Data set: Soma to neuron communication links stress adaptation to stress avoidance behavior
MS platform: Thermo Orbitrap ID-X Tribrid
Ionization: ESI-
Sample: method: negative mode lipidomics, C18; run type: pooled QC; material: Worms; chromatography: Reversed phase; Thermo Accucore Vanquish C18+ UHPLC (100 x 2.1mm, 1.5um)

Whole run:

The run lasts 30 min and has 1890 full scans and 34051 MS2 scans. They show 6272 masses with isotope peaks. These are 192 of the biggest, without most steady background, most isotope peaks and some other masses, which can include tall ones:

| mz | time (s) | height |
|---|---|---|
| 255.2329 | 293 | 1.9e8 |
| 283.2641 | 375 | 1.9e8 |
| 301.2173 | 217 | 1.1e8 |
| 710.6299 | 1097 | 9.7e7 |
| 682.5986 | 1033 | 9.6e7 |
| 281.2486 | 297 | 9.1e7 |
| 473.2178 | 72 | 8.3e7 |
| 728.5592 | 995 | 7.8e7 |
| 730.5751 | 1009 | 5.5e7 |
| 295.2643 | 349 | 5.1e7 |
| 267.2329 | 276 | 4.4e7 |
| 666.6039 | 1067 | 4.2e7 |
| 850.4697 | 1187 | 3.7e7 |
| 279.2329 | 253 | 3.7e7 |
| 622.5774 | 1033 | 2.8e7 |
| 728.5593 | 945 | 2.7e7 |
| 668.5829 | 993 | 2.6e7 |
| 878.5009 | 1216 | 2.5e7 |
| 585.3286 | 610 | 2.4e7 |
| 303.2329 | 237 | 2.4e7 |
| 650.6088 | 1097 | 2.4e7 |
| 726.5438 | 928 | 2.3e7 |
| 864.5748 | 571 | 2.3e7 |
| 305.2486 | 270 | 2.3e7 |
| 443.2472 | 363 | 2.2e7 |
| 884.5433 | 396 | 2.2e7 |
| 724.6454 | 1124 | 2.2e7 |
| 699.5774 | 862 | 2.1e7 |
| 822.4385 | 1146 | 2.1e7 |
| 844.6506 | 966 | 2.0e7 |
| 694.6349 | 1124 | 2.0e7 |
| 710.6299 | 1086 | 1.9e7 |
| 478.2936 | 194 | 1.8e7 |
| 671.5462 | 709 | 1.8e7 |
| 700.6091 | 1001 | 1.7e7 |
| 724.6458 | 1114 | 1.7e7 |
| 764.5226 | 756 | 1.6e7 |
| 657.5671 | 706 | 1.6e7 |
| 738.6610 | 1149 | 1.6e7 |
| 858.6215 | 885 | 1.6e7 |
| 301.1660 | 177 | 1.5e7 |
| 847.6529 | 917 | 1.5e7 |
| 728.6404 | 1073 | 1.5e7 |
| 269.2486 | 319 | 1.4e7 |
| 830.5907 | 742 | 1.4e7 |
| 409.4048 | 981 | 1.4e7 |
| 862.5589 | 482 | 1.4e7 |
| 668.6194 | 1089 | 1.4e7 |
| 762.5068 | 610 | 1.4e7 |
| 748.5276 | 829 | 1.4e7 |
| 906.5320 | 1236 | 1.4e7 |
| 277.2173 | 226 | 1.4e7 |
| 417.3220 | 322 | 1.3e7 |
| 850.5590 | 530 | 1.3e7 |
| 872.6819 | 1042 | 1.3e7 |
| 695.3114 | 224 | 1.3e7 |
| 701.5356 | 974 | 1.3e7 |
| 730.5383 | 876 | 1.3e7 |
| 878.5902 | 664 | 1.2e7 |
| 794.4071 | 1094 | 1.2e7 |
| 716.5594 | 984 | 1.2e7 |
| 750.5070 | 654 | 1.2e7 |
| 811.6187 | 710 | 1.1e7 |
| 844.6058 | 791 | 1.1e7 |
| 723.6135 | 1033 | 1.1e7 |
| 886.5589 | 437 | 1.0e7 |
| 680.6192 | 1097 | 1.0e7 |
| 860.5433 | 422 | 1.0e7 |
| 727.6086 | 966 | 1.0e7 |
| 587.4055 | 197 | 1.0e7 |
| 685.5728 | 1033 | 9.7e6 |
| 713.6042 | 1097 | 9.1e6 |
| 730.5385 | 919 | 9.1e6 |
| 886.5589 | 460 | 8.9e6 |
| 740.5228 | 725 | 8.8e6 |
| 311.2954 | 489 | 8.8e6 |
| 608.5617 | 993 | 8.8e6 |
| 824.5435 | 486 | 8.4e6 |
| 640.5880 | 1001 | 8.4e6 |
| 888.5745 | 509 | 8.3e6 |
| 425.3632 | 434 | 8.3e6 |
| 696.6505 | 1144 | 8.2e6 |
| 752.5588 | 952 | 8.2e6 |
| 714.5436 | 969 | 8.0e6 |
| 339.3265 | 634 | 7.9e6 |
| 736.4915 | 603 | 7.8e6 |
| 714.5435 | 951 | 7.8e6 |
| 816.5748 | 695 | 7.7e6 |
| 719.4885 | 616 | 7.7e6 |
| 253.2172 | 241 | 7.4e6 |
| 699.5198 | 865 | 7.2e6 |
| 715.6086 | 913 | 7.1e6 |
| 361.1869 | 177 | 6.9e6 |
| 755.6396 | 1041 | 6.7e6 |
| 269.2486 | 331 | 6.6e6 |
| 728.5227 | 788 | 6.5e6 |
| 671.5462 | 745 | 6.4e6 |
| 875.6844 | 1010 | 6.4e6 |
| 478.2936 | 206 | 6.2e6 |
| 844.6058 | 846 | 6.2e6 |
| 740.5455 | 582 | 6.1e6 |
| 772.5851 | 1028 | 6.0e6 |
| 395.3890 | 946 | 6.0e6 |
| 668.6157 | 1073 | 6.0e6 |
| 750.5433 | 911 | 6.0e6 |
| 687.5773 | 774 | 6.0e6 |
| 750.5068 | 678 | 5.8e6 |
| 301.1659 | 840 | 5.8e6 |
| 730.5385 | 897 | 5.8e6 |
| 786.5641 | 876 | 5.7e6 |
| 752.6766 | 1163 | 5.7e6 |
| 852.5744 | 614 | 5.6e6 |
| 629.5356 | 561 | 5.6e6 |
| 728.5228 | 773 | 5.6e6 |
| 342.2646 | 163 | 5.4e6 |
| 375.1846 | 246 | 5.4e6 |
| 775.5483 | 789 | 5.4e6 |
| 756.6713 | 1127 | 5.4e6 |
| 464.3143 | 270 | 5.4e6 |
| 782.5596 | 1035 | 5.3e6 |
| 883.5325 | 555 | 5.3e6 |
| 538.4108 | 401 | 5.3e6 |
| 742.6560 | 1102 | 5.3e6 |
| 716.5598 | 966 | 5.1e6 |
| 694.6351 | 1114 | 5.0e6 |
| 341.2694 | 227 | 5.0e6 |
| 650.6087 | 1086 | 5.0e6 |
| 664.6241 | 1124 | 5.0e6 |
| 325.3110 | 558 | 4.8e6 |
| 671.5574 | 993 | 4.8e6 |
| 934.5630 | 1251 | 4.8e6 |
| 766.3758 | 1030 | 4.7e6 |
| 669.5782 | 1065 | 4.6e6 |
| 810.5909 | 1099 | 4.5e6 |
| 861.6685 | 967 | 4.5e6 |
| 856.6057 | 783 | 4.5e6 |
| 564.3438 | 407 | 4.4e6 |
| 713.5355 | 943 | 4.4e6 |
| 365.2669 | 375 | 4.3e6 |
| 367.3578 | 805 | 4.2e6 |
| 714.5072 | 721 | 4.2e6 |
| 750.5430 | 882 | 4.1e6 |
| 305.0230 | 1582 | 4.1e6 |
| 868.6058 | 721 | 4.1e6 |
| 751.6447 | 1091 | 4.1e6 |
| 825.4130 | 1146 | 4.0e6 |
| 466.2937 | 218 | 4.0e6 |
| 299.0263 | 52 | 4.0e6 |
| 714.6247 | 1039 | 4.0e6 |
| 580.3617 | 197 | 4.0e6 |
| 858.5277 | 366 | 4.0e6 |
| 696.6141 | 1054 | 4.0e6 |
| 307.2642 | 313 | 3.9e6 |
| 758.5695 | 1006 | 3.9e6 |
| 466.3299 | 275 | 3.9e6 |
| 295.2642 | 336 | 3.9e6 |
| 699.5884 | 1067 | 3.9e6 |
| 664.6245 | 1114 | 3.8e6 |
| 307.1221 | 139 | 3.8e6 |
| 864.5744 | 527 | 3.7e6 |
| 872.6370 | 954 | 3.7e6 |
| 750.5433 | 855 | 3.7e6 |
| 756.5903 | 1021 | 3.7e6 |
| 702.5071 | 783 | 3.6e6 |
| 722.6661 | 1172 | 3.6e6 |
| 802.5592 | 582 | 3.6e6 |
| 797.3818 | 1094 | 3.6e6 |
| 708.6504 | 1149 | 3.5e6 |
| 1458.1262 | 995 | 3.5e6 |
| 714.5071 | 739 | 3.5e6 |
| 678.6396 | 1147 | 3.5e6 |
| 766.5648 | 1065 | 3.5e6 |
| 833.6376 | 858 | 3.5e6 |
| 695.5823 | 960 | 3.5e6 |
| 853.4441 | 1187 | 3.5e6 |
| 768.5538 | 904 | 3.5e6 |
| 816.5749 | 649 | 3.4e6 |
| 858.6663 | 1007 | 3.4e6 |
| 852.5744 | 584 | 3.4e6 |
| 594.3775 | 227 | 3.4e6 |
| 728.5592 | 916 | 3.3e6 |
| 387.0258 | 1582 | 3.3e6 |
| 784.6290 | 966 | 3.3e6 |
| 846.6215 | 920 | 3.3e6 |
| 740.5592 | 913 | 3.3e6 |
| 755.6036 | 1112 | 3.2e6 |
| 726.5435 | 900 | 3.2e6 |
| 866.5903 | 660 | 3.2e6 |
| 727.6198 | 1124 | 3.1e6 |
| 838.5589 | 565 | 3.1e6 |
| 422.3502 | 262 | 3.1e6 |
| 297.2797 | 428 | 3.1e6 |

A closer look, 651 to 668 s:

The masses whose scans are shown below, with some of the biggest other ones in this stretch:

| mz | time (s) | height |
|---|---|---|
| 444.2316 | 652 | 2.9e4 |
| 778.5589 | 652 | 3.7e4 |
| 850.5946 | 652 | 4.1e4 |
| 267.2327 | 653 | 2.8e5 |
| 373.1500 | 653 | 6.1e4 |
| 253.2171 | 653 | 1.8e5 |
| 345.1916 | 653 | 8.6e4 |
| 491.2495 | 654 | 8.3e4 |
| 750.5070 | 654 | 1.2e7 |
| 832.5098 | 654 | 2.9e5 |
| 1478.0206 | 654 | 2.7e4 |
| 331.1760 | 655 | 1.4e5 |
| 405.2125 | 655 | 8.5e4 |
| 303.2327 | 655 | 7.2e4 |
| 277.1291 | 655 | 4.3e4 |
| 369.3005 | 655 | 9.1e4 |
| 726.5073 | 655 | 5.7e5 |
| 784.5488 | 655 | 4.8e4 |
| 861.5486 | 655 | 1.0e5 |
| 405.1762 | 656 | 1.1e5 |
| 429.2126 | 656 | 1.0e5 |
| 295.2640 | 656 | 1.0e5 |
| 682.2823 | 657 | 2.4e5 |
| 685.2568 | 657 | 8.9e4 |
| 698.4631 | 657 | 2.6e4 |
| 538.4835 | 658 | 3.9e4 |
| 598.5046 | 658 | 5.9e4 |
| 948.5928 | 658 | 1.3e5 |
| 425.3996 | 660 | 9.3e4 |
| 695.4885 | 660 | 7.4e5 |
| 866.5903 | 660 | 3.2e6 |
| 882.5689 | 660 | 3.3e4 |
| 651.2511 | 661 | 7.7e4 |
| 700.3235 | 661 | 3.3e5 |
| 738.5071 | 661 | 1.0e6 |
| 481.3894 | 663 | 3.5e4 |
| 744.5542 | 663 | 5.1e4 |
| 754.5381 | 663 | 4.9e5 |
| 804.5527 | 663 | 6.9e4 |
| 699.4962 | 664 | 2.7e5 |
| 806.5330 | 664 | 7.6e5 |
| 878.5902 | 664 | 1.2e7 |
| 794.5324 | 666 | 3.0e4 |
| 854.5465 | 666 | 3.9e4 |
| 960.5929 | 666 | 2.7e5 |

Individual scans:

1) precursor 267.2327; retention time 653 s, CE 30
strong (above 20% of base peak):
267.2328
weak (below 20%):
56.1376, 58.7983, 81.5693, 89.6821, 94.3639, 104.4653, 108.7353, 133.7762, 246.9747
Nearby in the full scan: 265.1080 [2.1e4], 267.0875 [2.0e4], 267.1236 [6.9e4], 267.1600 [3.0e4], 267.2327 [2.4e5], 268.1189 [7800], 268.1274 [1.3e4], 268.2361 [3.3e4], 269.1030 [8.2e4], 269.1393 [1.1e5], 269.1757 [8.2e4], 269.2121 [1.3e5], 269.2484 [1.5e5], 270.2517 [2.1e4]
Tentative composition C17H31O2-. Another ion of the same compound would help confirm this.

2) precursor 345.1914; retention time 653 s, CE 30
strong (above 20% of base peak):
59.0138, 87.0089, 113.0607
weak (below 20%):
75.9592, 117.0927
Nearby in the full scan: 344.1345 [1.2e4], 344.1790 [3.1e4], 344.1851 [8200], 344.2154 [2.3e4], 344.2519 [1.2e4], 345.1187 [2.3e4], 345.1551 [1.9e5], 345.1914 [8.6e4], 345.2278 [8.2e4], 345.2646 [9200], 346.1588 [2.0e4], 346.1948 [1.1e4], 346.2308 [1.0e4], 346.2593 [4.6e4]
Tentative composition C17H29O7-. The spectrum may be mixed.
Assigned peaks: 59.0138 C2H3O2- | 87.0089 C3H3O3- | 113.0607 C6H9O2- | 117.0927 C6H13O2-

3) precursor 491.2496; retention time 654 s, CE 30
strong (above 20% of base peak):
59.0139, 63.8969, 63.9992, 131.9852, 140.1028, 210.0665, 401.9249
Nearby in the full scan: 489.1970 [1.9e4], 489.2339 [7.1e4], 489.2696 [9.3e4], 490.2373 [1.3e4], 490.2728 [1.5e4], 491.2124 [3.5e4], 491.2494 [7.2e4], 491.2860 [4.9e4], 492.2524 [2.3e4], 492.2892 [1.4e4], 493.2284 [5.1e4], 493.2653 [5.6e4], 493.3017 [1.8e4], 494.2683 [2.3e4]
Tentative composition C23H39O11-. Another ion of the same compound would help confirm this. Some main peaks are unassigned, so the spectrum may be mixed. The spectrum may be mixed.

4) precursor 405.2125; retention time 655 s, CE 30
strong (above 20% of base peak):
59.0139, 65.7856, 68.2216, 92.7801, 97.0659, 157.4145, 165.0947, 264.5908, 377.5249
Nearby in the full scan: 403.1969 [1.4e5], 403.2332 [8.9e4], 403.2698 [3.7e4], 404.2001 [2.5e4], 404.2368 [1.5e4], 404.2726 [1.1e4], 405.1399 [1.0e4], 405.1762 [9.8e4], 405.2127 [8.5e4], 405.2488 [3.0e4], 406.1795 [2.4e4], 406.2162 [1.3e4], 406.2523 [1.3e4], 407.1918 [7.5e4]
Tentative composition C19H33O9-. Some main peaks are unassigned, so the spectrum may be mixed. The spectrum may be mixed.

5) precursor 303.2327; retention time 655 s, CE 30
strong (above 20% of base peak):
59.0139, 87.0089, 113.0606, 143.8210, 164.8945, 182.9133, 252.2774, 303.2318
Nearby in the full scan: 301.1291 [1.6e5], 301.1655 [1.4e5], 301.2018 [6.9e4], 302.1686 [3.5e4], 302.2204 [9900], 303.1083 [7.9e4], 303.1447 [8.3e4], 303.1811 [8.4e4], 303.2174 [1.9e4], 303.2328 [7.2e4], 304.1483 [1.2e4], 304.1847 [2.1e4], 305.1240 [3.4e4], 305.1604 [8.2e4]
Tentative composition C20H31O2-. May be an in-source fragment. The spectrum may be mixed.

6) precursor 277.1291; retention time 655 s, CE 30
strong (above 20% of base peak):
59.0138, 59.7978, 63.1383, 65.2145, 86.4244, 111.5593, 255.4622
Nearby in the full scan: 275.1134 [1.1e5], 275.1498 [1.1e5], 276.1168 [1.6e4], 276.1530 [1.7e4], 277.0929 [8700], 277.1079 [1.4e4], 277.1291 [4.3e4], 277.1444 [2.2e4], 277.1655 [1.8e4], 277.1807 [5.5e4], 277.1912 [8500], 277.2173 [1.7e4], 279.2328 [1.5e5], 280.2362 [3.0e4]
The ion is C12H21O7-. This scan alone may not settle the call. Some main peaks are unassigned, so the spectrum may be mixed. The spectrum may be mixed.

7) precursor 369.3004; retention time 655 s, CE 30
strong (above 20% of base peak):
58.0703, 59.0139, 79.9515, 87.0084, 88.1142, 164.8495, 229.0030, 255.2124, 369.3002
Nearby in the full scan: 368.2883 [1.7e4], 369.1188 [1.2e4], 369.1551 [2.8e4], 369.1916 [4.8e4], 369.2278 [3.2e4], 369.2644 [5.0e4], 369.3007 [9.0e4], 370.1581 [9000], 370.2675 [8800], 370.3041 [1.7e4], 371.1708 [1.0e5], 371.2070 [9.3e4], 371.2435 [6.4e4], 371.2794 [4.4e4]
The ion is C22H41O4-. The spectrum may be mixed.

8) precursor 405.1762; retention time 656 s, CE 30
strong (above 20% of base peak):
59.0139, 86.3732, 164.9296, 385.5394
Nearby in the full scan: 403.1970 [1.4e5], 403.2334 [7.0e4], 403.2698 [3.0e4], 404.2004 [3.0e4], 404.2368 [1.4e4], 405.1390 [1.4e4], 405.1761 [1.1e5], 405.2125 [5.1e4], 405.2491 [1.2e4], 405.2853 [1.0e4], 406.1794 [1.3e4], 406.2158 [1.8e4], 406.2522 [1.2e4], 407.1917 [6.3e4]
The ion is C18H29O10-. This scan alone may not settle the call.
Assigned peaks: 59.0139 C2H3O2-

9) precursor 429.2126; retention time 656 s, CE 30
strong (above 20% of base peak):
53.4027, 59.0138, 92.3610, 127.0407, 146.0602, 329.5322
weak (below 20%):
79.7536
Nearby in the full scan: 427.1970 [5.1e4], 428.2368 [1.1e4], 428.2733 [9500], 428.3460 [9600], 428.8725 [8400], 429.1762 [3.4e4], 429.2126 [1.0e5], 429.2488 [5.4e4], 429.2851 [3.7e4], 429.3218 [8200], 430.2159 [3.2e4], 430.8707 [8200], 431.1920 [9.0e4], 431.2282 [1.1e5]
Tentative composition C21H33O9-. The spectrum may be mixed.
Assigned peaks: 59.0138 C2H3O2- | 127.0407 C6H7O3-

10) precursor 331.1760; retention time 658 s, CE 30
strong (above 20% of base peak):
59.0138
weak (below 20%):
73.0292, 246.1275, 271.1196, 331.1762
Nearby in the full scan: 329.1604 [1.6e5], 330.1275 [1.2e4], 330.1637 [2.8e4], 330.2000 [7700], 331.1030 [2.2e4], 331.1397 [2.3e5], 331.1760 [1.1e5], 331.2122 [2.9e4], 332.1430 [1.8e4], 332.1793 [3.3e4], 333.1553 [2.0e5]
The ion is C16H27O7-. This scan alone may not settle the call. The spectrum may be mixed.
Assigned peaks: 59.0138 C2H3O2- | 73.0292 C3H5O2- | 331.1762 precursor

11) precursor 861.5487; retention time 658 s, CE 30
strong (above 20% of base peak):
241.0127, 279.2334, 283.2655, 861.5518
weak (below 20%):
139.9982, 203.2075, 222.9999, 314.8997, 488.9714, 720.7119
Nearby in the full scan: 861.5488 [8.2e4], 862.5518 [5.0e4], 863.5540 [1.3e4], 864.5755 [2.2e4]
Level 3: PI 18:0_18:2 | C45H83O13P | [M-H]-.
Assigned peaks: 241.0127 C6H10O8P- | 279.2334 C18H31O2- | 861.5518 precursor

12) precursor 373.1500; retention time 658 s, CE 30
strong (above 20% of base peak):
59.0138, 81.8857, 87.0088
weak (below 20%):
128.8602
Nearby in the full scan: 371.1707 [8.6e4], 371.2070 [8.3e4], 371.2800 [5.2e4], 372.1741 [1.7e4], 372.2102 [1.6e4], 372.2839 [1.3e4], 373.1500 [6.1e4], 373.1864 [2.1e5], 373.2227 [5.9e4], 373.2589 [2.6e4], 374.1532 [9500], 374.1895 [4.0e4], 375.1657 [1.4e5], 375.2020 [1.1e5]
The ion is C17H25O9-.
Assigned peaks: 59.0138 C2H3O2- | 87.0088 C3H3O3-

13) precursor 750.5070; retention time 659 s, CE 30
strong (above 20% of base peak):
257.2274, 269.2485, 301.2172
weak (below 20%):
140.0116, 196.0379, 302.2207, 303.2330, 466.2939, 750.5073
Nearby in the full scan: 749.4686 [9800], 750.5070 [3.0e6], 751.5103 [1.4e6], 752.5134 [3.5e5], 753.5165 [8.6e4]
phosphatidylethanolamine; PE 17:0_20:5; C42H74NO8P; [M-H]-. Chain lengths come from the fragments; sn-positions and double-bond positions are open.
Assigned peaks: 140.0116 C2H7NO4P- | 196.0379 C5H11NO5P- | 257.2274 C19H29- | 269.2485 C17H33O2- | 301.2172 C20H29O2- | 303.2330 C20H31O2- | 466.2939 C22H45NO7P- | 750.5073 precursor

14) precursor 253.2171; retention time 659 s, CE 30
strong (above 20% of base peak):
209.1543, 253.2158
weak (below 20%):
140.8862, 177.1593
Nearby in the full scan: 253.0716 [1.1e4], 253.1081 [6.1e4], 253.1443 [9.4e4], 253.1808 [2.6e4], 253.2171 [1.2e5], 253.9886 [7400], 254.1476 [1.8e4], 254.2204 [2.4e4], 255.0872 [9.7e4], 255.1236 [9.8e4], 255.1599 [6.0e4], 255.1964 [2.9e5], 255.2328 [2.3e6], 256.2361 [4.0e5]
The ion is C16H29O2-. May be an in-source fragment.
Assigned peaks: 209.1543 C13H21O2- | 253.2158 precursor

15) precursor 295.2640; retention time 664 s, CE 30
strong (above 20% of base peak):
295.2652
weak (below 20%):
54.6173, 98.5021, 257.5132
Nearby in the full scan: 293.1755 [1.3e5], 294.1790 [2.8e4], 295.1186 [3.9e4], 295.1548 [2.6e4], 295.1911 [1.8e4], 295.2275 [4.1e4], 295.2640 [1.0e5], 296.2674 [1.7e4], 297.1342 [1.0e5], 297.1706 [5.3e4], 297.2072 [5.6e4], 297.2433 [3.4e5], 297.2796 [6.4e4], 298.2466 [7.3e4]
Tentative composition C19H35O2-. Another ion of the same compound would help confirm this. The spectrum may be mixed.

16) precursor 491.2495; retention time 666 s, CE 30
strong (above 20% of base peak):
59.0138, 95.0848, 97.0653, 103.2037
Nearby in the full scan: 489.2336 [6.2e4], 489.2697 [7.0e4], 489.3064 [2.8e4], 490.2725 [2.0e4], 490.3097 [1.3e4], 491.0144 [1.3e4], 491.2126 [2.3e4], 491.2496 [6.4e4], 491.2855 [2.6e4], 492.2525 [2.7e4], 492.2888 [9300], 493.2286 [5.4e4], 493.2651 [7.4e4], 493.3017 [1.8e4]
Tentative composition C23H39O11-. This scan alone may not settle the call.
Assigned peaks: 59.0138 C2H3O2- | 97.0653 C6H9O-

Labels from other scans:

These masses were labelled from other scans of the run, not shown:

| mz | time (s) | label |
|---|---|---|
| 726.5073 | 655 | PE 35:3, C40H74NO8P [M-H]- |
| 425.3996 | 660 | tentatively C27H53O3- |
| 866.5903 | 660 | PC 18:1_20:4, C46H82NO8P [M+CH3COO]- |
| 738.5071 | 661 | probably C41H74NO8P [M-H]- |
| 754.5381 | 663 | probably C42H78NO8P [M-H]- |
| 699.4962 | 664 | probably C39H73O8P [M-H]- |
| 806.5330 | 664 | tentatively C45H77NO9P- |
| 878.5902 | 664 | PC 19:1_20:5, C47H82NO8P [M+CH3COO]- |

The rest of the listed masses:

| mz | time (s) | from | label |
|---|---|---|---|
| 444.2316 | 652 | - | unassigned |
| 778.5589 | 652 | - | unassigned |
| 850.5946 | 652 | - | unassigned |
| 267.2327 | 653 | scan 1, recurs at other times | tentatively C17H31O2- (perhaps background, or a peak's tail) |
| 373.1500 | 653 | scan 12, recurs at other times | C17H25O9- (perhaps background, or a peak's tail) |
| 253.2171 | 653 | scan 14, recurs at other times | C16H29O2- (perhaps background, or a peak's tail) |
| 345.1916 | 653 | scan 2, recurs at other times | tentatively C17H29O7- (the spectrum may be mixed) (perhaps background, or a peak's tail) |
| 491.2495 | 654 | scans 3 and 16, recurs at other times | tentatively C23H39O11- (the spectrum may be mixed) (perhaps background, or a peak's tail) |
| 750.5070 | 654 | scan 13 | PE 17:0_20:5, C42H74NO8P [M-H]- |
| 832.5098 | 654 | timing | probably [M-H+CH3COONa]- of the molecule that gives 750.5070 (PE 17:0_20:5) |
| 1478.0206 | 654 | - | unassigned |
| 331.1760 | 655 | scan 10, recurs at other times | probably C16H27O7- (the spectrum may be mixed) (perhaps background, or a peak's tail) |
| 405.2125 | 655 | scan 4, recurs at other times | tentatively C19H33O9- (the spectrum may be mixed) (perhaps background, or a peak's tail) |
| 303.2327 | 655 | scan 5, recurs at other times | tentatively C20H31O2- (the spectrum may be mixed) (perhaps background, or a peak's tail) |
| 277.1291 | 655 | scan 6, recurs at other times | probably C12H21O7- (the spectrum may be mixed) (perhaps background, or a peak's tail) |
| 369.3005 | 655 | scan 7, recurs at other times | probably C22H41O4- (the spectrum may be mixed) (perhaps background, or a peak's tail) |
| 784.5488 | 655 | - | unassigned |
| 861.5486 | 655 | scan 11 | PI 18:0_18:2, C45H83O13P [M-H]- |
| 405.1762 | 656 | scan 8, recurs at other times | probably C18H29O10- (perhaps background, or a peak's tail) |
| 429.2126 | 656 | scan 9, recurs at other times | tentatively C21H33O9- (the spectrum may be mixed) (perhaps background, or a peak's tail) |
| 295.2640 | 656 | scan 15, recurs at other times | tentatively C19H35O2- (the spectrum may be mixed) (perhaps background, or a peak's tail) |
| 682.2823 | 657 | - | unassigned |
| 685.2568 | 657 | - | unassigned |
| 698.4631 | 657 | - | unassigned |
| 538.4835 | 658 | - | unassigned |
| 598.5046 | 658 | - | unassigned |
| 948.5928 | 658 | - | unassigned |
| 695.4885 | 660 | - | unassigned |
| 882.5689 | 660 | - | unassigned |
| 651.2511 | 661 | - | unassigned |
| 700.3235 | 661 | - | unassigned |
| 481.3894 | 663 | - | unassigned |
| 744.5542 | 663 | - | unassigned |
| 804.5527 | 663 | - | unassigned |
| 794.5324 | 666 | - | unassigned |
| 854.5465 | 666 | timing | probably [M+Cl]- of the molecule that gives 878.5902 (PC 19:1_20:5) |
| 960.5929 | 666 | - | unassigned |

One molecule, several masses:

- At 654 s, 2 masses probably come from one molecule, PE 17:0_20:5 (C42H74NO8P): 750.5070 [M-H]- and 832.5098 [M-H+CH3COONa]-.
- At 664 s, 2 masses probably come from one molecule, PC 19:1_20:5 (C47H82NO8P): 878.5902 [M+CH3COO]- and 854.5465 [M+Cl]-.